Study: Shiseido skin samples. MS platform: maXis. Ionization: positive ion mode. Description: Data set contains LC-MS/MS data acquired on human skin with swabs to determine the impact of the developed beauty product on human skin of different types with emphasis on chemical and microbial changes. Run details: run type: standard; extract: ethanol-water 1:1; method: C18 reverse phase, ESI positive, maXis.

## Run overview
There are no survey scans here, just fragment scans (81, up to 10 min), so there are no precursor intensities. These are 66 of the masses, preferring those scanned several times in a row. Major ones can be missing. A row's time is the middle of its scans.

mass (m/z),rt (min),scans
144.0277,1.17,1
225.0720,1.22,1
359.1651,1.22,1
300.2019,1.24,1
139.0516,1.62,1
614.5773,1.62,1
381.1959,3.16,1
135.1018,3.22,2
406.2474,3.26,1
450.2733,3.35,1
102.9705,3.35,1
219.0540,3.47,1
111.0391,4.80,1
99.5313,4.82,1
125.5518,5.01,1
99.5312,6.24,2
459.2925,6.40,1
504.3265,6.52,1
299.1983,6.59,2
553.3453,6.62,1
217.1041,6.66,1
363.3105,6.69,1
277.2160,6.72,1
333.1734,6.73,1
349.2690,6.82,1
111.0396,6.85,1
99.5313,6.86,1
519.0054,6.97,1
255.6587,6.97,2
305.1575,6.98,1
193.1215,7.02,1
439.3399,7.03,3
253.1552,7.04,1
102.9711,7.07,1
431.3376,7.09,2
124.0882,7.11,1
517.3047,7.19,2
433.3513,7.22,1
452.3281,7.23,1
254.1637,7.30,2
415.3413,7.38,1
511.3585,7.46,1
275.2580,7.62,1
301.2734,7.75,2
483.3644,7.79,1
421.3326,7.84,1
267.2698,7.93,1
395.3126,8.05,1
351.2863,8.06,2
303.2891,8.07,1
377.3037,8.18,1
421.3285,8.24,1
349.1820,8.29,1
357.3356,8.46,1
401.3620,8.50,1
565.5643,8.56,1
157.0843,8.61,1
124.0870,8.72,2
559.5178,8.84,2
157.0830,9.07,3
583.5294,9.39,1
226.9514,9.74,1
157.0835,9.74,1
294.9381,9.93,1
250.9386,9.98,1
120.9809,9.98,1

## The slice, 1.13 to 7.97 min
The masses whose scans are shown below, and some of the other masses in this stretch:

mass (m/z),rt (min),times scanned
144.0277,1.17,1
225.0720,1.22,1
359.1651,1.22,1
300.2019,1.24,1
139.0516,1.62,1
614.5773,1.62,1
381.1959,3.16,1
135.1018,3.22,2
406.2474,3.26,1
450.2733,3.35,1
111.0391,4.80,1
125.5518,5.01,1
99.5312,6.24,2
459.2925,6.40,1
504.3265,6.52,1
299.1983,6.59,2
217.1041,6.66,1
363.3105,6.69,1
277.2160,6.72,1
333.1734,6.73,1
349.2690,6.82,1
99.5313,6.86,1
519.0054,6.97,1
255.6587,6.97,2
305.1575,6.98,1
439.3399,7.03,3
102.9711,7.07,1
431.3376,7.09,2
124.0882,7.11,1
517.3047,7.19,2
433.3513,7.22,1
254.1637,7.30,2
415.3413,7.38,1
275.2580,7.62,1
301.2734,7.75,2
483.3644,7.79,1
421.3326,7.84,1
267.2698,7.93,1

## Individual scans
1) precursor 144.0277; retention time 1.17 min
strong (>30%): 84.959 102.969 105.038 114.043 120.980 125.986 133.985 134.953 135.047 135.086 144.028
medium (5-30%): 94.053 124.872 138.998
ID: Likely inorganic or metal-containing ion. This scan alone may not settle the call. (p = 0.67)

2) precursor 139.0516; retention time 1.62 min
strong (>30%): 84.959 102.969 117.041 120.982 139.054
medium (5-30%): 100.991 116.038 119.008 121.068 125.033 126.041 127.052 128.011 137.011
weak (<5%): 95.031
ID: Likely inorganic or metal-containing ion. (p = 0.80)

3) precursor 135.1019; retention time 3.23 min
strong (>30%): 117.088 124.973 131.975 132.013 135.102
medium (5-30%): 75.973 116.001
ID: Tentative composition C6H15O3+. This scan alone may not settle the call.

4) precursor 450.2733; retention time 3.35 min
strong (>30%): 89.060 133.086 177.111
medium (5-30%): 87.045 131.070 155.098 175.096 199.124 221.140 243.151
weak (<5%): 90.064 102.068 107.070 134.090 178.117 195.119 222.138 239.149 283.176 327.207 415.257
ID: Low-mass fragments fit 89.060 C4H9O2+, 87.045 C4H7O2+. Possible markers: 89.060 (polyethylene glycol unit). Formula: undetermined. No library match.

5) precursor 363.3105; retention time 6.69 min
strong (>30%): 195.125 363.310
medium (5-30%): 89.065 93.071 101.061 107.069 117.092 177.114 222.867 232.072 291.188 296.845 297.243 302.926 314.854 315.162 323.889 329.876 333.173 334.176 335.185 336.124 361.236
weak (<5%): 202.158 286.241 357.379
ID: Ion formula C20H43O5+; adduct and structure open. This scan alone may not settle the call.

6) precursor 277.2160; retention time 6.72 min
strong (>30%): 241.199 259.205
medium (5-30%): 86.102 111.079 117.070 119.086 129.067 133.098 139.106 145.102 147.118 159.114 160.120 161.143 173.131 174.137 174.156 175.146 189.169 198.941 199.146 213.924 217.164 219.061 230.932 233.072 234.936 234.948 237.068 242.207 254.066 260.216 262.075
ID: C18H29O2+; most likely C18H28O2 as [M+H]+. No structure assigned. (p = 0.73).
Possible structures for C18H28O2 [M+H]+ (probability):
Bolandiol, CC12CCC3C4CCC(O)C=C4CCC3C1CCC2O: 0.23
19-Nor-5-androstenediol, CC12CCC3C4CCC(O)CC4=CCC3C1CCC2O: 0.13
17beta-hydroxy-5beta-estran-3-one, CC12CCC3C4CCC(=O)CC4CCC3C1CCC2O: 0.05
CC12CCC3C4CCC(O)CC4CCC3C1CC(=O)C2: 0.04
something else: 0.55
Peak formulas, by exact mass:
111.079 C7H11O+
117.070 C9H9+
119.086 C9H11+
145.102 C11H13+
147.118 C11H15+
173.131 C13H17+
199.146 C15H19+
259.205 C18H27O+ (H2O lost)

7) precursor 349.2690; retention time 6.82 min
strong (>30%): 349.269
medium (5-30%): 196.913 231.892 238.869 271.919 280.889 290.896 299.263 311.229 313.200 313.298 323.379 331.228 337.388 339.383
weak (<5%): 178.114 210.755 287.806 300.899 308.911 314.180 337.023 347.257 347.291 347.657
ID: Tentative composition C20H38NaO3+. Another ion of the same compound would help confirm this.

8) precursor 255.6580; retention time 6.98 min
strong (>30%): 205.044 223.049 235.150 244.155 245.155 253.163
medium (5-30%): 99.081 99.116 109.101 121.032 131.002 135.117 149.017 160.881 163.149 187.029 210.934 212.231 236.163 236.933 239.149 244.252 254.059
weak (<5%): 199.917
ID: Formula: undetermined. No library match.

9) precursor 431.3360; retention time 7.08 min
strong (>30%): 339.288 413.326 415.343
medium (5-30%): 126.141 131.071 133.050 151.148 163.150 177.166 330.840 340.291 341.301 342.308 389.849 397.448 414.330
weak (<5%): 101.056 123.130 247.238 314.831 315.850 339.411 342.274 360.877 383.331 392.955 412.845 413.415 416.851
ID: Losses from the precursor: H2O to 413.326. Formula candidates: C25H43N4O2+, score 0.13. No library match.

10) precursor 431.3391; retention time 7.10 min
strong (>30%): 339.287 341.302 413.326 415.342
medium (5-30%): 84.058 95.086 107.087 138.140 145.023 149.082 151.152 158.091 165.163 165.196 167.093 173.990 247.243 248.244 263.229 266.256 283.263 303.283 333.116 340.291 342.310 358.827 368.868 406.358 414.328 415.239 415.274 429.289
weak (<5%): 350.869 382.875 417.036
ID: Losses from the precursor: H2O to 413.326. Formula candidates: C24H47O6+, score 0.77; C25H43N4O2+, score 0.19. The first would be C24H46O6 as [M+H]+. Assuming C24H47O6+: fragment formulas: 413.326 C24H45O5+, 341.302 C21H41O3+, 339.287 C21H39O3+, 283.263 C18H35O2+, 167.093 C6H15O5+, 165.163 C12H21+, 149.082 C6H13O4+, 107.087 C8H11+, 95.086 C7H11+. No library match.

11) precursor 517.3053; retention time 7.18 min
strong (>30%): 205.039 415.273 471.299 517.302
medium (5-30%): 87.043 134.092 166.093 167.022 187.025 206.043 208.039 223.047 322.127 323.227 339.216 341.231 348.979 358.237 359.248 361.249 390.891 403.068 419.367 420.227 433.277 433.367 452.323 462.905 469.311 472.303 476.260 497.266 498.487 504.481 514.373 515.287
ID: Losses from the precursor: CH2O2 to 471.299. Low-mass fragments fit 87.043 C4H7O2+. Formula: undetermined. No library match.

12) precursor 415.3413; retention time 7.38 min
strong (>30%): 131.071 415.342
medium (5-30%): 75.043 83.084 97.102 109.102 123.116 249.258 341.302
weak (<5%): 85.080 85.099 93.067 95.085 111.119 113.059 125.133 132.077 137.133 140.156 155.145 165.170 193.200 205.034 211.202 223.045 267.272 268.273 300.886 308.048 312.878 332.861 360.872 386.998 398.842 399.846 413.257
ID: Tentative composition C24H47O5+. Another ion of the same compound would help confirm this. (p = 0.54).
Peak formulas, by exact mass:
75.043 C3H7O2+
83.084 C6H11+
95.085 C7H11+
97.102 C7H13+
109.102 C8H13+
113.059 C6H9O2+
123.116 C9H15+
125.133 C9H17+
131.071 C6H11O3+
137.133 C10H17+
155.145 C10H19O+
249.258 C18H33+
341.302 C21H41O3+ (C3H6O2 lost)
415.342 C24H47O5+ (precursor)

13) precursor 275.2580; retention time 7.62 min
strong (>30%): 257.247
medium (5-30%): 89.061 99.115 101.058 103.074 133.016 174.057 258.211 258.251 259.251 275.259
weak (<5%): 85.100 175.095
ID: C16H35O3+; most likely C16H34O3 as [M+H]+. No structure assigned. (p = 0.74).
Peak formulas, by exact mass:
85.100 C6H13+
99.115 C7H15+
101.058 C5H9O2+
103.074 C5H11O2+
257.247 C16H33O2+ (H2O lost)
275.259 C16H35O3+ (precursor)

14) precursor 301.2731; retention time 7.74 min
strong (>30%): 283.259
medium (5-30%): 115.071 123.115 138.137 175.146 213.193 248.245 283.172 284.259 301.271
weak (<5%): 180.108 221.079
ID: Tentative composition C18H37O3+. Another ion of the same compound would help confirm this.

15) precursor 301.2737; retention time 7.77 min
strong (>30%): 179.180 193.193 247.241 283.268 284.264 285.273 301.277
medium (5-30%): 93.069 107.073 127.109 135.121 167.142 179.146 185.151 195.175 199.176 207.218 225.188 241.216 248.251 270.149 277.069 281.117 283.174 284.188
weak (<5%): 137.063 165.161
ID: Tentative composition C18H37O3+. Much of the strong signal is not assigned to this ion.

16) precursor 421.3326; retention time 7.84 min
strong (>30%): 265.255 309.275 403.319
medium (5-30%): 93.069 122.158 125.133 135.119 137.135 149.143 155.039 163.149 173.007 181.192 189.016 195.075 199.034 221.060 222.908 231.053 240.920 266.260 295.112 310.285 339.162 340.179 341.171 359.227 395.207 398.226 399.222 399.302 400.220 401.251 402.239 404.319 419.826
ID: Tentative composition C26H45O4+. Much of the strong signal is not assigned to this ion.

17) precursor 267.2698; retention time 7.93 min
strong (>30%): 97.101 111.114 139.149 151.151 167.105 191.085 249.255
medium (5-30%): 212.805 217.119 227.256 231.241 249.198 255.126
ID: Tentative composition C18H35O+. Much of the strong signal is not assigned to this ion.

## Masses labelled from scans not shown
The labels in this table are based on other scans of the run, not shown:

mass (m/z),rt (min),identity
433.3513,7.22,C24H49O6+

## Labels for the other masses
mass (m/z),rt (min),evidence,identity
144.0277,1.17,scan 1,probably an inorganic or metal-containing ion
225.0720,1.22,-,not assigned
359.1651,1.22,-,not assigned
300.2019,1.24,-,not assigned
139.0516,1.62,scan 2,probably an inorganic or metal-containing ion
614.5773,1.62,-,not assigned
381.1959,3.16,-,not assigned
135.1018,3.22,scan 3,tentatively C6H15O3+
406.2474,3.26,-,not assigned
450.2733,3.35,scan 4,not assigned
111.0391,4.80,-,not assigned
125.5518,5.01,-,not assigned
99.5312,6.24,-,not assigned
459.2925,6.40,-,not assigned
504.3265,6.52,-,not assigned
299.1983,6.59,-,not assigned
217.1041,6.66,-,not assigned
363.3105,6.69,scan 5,probably C20H43O5+
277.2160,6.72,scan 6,probably C18H28O2 [M+H]+
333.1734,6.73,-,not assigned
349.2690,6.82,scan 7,tentatively C20H38NaO3+
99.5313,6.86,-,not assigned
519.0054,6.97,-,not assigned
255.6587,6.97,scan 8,not assigned
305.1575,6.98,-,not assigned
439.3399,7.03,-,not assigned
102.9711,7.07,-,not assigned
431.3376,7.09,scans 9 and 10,not assigned
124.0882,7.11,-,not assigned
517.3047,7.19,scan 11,not assigned
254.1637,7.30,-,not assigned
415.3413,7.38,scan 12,tentatively C24H47O5+
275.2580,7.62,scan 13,probably C16H34O3 [M+H]+
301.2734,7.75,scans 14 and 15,tentatively C18H37O3+
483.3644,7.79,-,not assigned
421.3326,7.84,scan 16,tentatively C26H45O4+ (the spectrum may be mixed)
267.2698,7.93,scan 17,tentatively C18H35O+ (the spectrum may be mixed)